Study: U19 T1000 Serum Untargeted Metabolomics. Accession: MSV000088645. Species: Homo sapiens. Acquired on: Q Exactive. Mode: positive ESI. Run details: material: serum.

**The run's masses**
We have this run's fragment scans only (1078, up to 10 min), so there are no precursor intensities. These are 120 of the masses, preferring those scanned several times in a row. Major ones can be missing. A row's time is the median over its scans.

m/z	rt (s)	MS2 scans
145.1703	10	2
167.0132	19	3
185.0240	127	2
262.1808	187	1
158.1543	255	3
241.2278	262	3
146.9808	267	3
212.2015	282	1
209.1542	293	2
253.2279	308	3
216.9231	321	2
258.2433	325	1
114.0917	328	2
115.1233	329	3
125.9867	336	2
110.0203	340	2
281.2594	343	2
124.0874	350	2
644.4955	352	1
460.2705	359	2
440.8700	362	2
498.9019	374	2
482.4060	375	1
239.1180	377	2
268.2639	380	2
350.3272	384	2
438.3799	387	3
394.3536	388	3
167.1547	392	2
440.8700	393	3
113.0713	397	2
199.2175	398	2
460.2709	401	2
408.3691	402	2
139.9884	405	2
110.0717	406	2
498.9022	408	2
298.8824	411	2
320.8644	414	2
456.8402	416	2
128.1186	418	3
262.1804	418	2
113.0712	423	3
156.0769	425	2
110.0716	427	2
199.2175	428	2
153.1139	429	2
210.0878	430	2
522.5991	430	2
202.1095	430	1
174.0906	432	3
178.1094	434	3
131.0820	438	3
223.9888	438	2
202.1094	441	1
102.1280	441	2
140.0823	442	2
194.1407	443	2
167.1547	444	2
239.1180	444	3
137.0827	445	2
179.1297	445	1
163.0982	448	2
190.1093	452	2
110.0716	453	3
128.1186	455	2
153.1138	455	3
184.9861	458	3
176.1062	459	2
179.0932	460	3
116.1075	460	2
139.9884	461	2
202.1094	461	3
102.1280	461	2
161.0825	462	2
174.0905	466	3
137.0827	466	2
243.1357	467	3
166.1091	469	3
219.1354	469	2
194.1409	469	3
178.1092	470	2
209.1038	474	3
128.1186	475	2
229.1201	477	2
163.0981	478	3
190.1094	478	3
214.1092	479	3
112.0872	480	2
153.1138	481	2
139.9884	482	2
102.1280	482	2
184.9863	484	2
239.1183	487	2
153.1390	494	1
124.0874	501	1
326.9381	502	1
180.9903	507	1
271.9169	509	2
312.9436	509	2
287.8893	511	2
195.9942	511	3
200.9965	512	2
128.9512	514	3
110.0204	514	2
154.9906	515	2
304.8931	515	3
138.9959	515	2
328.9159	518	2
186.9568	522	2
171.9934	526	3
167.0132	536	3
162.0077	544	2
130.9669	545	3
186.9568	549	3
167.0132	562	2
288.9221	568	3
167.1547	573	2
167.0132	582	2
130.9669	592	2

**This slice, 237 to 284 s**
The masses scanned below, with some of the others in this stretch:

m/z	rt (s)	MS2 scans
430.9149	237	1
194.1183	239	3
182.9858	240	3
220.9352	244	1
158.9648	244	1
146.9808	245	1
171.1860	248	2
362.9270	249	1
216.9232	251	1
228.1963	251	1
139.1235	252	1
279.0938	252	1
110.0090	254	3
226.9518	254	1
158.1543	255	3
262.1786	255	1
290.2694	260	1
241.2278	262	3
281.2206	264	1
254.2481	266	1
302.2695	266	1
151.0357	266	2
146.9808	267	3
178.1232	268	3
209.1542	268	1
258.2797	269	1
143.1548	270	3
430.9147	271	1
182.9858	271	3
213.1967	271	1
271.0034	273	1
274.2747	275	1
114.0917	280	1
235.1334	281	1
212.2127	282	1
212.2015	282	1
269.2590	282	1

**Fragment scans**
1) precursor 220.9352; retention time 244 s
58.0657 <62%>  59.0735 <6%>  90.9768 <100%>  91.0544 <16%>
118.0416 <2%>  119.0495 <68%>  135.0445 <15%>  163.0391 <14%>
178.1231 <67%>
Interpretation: Likely inorganic or metal-containing ion. This scan alone may not settle the call. Estimated probability 0.78.

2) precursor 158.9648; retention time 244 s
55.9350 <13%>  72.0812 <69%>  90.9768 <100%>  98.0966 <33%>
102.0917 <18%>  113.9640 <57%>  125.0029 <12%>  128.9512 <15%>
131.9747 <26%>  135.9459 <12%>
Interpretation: Likely salt cluster ion. This scan alone may not settle the call. Estimated probability 0.78.

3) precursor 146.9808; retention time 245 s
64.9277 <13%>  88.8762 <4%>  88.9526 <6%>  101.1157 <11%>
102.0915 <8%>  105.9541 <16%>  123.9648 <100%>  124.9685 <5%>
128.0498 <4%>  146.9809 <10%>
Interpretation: Likely inorganic or metal-containing ion. Estimated probability 0.80.

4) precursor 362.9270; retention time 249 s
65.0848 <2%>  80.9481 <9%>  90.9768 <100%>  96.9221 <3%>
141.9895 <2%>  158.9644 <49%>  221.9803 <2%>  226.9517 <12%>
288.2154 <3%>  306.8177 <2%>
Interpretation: Likely salt cluster ion. Estimated probability 0.94.

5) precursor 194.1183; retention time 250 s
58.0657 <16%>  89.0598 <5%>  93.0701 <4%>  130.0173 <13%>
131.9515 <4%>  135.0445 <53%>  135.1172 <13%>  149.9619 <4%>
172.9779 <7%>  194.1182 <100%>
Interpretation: Ion formula probably C11H16NO2+. Estimated probability 0.62.
Fragment ions: 194.1182 = C11H16NO2+ (precursor) | 135.1172 = C10H15+ (loss of CHNO2) | 135.0445 = C8H7O2+ (loss of C3H9N) | 93.0701 = C7H9+ | 58.0657 = C3H8N+
Chance of each structure: (3-carboxyphenyl)methyl-trimethylazanium, C[N+](C)(C)Cc1cccc(C(=O)O)c1 as [M]+, p=34% | (4-carboxyphenyl)methyl-trimethylazanium, C[N+](C)(C)Cc1ccc(C(=O)O)cc1 as [M]+, p=12% | 1,3-Benzodioxolylbutanamine, CCC(N)Cc1ccc2c(c1)OCO2 as [M+H]+, p=5% | none of these, p=49%

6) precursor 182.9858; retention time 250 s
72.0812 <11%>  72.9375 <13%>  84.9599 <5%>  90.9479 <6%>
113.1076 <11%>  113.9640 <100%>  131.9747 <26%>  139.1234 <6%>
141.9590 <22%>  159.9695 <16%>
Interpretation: Likely inorganic or metal-containing ion. Estimated probability 0.80.

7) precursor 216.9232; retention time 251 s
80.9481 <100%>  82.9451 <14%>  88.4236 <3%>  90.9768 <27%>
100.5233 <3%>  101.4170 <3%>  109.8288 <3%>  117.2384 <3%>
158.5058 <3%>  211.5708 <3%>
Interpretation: Likely salt cluster ion: C2O2ClF3Na3+. Estimated probability 0.97.

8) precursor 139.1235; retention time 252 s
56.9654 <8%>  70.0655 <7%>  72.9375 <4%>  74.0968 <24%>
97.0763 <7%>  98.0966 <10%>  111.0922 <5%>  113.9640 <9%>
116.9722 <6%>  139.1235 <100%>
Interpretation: Ion formula probably C8H15N2+. This scan alone may not settle the call. Estimated probability 0.72.
Fragment ions: 139.1235 = C8H15N2+ (precursor) | 111.0922 = C6H11N2+ (loss of C2H4) | 98.0966 = C6H12N+ (loss of C2H3N) | 97.0763 = C5H9N2+ (loss of C3H6) | 74.0968 = C4H12N+ (loss of C4H3N) | 70.0655 = C4H8N+ (loss of C4H7N)

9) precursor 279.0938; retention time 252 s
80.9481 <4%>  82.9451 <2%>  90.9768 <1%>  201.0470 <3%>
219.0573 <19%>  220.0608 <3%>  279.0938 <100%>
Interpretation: Ion formula probably C18H16OP+.

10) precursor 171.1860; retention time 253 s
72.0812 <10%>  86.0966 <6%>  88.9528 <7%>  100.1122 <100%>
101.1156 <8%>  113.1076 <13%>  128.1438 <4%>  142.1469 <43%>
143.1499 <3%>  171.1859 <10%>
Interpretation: C10H23N2+; most likely C10H22N2 as [M+H]+. No structure assigned. Estimated probability 0.89.
Fragment ions: 171.1859 = C10H23N2+ (precursor) | 113.1076 = C6H13N2+ (loss of C4H10) | 100.1122 = C6H14N+ (loss of C4H9N) | 86.0966 = C5H12N+ (loss of C5H11N) | 72.0812 = C4H10N+ (loss of C6H13N)
Chance of each structure for C10H22N2 [M+H]+: N,N,N',N'-tetraethylethene-1,2-diamine, CCN(C=CN(CC)CC)CC, p=17% | none of these, p=83%

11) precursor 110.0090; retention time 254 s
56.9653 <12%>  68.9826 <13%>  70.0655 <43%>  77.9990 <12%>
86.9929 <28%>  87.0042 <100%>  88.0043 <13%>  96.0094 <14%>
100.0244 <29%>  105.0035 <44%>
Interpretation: Likely magnesium adduct ion: MgC3H4NO2+. Estimated probability 0.78.

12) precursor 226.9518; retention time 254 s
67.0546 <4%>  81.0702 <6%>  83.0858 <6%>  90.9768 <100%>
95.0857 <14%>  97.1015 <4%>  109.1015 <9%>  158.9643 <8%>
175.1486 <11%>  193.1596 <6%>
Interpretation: Likely salt cluster ion. Estimated probability 0.95.

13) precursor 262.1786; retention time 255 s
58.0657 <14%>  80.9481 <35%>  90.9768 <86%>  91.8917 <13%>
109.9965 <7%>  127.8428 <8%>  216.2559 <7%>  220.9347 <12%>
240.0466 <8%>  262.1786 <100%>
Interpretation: Likely inorganic or metal-containing ion. Estimated probability 0.80.

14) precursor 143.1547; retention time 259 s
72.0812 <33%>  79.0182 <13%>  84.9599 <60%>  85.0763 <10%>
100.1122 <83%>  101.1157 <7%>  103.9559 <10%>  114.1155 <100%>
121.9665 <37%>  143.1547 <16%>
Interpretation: C8H19N2+; most likely C8H18N2 as [M+H]+. No structure assigned. Estimated probability 0.75.
Fragment ions: 143.1547 = C8H19N2+ (precursor) | 100.1122 = C6H14N+ (loss of C2H5N) | 85.0763 = C4H9N2+ (loss of C4H10) | 72.0812 = C4H10N+ (loss of C4H9N)

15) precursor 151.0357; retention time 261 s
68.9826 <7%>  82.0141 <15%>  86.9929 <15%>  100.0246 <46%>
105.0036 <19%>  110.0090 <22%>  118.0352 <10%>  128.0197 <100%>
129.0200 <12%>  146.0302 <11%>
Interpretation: Likely magnesium adduct ion: MgC5H7N2O2+. Estimated probability 0.79.

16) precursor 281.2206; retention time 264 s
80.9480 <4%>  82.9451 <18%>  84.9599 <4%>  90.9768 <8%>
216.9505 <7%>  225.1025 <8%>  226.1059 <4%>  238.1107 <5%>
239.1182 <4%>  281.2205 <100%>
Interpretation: The ion is C14H30N2NaO2+. Another ion of the same compound would help confirm this.

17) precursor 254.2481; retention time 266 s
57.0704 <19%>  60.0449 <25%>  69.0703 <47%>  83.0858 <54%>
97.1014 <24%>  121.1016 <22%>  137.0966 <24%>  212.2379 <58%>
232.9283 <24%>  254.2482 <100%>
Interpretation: C16H32NO+; most likely C16H31NO as [M+H]+. No structure assigned. Estimated probability 0.87.
Fragment ions: 254.2482 = C16H32NO+ (precursor) | 212.2379 = C14H30N+ (loss of C2H2O) | 137.0966 = C9H13O+ | 121.1016 = C9H13+ | 97.1014 = C7H13+ | 83.0858 = C6H11+ | 69.0703 = C5H9+ | 60.0449 = C2H6NO+ | 57.0704 = C4H9+
Chance of each structure for C16H31NO [M+H]+: N-[(E)-tetradec-2-enyl]acetamide, CCCCCCCCCCCC=CCNC(C)=O, p=22% | none of these, p=78%

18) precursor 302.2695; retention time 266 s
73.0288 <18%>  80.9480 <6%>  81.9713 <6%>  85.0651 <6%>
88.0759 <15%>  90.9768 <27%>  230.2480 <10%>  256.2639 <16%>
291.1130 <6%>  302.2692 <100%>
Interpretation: Ion formula probably C17H36NO3+. This scan alone may not settle the call. Estimated probability 0.77.
Fragment ions: 302.2692 = C17H36NO3+ (precursor) | 256.2639 = C16H34NO+ (loss of CH2O2) | 230.2480 = C14H32NO+ (loss of C3H4O2) | 88.0759 = C4H10NO+ | 85.0651 = C5H9O+ | 73.0288 = C3H5O2+

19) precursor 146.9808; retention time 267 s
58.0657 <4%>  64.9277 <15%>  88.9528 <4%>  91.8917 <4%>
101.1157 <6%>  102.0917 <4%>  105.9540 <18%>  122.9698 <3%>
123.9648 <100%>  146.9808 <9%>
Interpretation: Likely inorganic or metal-containing ion. Estimated probability 0.80.

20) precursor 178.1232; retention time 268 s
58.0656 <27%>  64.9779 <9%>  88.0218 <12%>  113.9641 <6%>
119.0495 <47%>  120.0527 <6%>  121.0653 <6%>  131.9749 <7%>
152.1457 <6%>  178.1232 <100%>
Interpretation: The ion is C11H16NO+. This scan alone may not settle the call. Estimated probability 0.97.
Fragment ions: 178.1232 = C11H16NO+ (precursor) | 121.0653 = C8H9O+ (loss of C3H7N) | 119.0495 = C8H7O+ (loss of C3H9N) | 58.0656 = C3H8N+
Chance of each structure for C11H16NO [M]+: (2-formylphenyl)methyl-trimethylazanium, C[N+](C)(C)Cc1ccccc1C=O, p=17% | [(E)-2-(4-hydroxyphenyl)ethenyl]-trimethylazanium, C[N+](C)(C)C=Cc1ccc(O)cc1, p=8% | (3-formylphenyl)methyl-trimethylazanium, C[N+](C)(C)Cc1cccc(C=O)c1, p=4% | trimethyl(phenacyl)azanium, C[N+](C)(C)CC(=O)c1ccccc1, p=4% | none of these, p=67%

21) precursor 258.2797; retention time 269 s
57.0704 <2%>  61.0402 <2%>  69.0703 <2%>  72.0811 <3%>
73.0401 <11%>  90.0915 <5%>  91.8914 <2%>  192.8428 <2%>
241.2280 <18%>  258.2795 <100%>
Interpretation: Ion formula probably C16H36NO+. This scan alone may not settle the call.

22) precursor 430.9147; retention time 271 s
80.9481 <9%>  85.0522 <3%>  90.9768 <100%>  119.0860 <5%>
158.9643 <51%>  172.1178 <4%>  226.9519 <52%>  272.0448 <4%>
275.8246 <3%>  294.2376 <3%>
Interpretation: Likely salt cluster ion. Estimated probability 0.84.

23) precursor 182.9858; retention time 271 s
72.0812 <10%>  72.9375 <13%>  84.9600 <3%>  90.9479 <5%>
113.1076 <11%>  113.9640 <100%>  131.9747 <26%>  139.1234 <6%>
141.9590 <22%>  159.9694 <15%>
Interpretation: Likely inorganic or metal-containing ion. Estimated probability 0.80.

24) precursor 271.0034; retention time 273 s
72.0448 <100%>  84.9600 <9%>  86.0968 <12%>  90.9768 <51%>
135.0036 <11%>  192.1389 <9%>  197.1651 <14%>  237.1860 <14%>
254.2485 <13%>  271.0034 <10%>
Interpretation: Ion formula probably C10H11N2OS3+.

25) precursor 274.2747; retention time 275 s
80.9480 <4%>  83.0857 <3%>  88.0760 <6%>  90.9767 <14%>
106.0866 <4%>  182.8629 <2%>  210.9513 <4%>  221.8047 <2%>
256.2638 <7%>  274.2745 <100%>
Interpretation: The ion is C16H36NO2+.

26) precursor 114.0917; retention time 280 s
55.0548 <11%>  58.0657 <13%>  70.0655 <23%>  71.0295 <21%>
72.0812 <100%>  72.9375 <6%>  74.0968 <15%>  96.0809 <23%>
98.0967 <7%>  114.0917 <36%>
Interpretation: C6H12NO+; most likely C6H11NO as [M+H]+. No structure assigned. Estimated probability 0.88.
Fragment ions: 114.0917 = C6H12NO+ (precursor) | 96.0809 = C6H10N+ (loss of H2O) | 72.0812 = C4H10N+ (loss of C2H2O) | 70.0655 = C4H8N+ (loss of C2H4O) | 58.0657 = C3H8N+ (loss of C3H4O) | 55.0548 = C4H7+ (loss of C2H5NO)
Chance of each structure for C6H11NO [M+H]+: 3-iminohexan-2-one, CCCC(=N)C(C)=O, p=8% | 2-Acetylpyrrolidine, CC(=O)C1CCCN1, p=5% | 5-iminohexan-2-one, CC(=N)CCC(C)=O, p=3% | none of these, p=84%

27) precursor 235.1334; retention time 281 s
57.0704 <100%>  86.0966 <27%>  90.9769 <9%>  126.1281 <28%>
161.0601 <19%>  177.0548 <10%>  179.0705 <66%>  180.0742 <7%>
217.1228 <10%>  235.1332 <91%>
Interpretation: Mass differences fit C4H8 to 179.0705. Fragments with one fitting formula: 126.1281 C8H16N+, 86.0966 C5H12N+, 57.0704 C4H9+. Formula: undetermined. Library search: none.

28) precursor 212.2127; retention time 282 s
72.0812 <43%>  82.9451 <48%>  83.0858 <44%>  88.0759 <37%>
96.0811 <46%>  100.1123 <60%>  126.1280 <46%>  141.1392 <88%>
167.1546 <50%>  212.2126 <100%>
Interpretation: C12H26N3+; most likely C12H25N3 as [M+H]+. No structure assigned. Estimated probability 0.85.
Fragment ions: 212.2126 = C12H26N3+ (precursor) | 167.1546 = C10H19N2+ (loss of C2H7N) | 141.1392 = C8H17N2+ (loss of C4H9N) | 126.1280 = C8H16N+ (loss of C4H10N2) | 100.1123 = C6H14N+ | 96.0811 = C6H10N+ | 83.0858 = C6H11+ | 72.0812 = C4H10N+

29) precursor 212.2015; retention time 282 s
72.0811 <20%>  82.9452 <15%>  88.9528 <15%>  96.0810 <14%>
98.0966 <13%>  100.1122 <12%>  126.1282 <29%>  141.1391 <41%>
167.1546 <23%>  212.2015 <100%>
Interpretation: C13H26NO+; most likely C13H25NO as [M+H]+. No structure assigned. Estimated probability 0.84.
Fragment ions: 212.2015 = C13H26NO+ (precursor) | 126.1282 = C8H16N+ (loss of C5H10O) | 100.1122 = C6H14N+ | 98.0966 = C6H12N+ | 96.0810 = C6H10N+ | 72.0811 = C4H10N+
Chance of each structure for C13H25NO [M+H]+: N-Ethyl-4-menthane-3-carboxamide, CCNC(=O)C1CC(C)CCC1C(C)C, p=34% | N-undec-10-enylacetamide, C=CCCCCCCCCCNC(C)=O, p=4% | none of these, p=62%

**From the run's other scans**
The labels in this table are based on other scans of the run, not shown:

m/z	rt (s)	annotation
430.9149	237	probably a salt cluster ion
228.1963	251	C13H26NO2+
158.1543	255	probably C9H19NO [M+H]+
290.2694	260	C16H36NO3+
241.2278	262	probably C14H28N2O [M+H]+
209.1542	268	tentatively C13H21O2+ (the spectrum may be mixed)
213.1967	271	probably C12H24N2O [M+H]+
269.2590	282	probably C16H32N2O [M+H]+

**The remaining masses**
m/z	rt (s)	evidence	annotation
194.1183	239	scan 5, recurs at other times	tentatively C11H16NO2+ (perhaps background, or a peak's tail)
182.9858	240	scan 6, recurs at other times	probably an inorganic or metal-containing ion (perhaps background, or a peak's tail)
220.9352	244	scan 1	probably an inorganic or metal-containing ion
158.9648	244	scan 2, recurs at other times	probably a salt cluster ion (perhaps background, or a peak's tail)
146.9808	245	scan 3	probably an inorganic or metal-containing ion
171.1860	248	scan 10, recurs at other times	probably C10H22N2 [M+H]+ (perhaps background, or a peak's tail)
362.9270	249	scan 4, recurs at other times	probably a salt cluster ion (perhaps background, or a peak's tail)
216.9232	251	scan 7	probably a salt cluster ion
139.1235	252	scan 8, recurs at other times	tentatively C8H15N2+ (perhaps background, or a peak's tail)
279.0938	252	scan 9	tentatively C18H16OP+
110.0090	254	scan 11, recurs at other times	probably a magnesium adduct ion (perhaps background, or a peak's tail)
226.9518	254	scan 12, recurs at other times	probably a salt cluster ion (perhaps background, or a peak's tail)
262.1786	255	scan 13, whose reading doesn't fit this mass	unlabelled
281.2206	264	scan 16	probably C14H30N2NaO2+
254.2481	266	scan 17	probably C16H31NO [M+H]+
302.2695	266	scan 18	tentatively C17H36NO3+
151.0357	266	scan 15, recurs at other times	probably a magnesium adduct ion (perhaps background, or a peak's tail)
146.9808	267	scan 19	probably an inorganic or metal-containing ion
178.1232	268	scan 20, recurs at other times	probably C11H16NO+ (perhaps background, or a peak's tail)
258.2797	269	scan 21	tentatively C16H36NO+
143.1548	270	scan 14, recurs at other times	probably C8H18N2 [M+H]+ (perhaps background, or a peak's tail)
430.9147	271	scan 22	probably a salt cluster ion
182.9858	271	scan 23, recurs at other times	probably an inorganic or metal-containing ion (perhaps background, or a peak's tail)
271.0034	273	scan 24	tentatively C10H11N2OS3+
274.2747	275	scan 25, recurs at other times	probably C16H36NO2+ (perhaps background, or a peak's tail)
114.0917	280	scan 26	probably C6H11NO [M+H]+
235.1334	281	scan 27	unlabelled
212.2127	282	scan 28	probably C12H25N3 [M+H]+
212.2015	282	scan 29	probably C13H25NO [M+H]+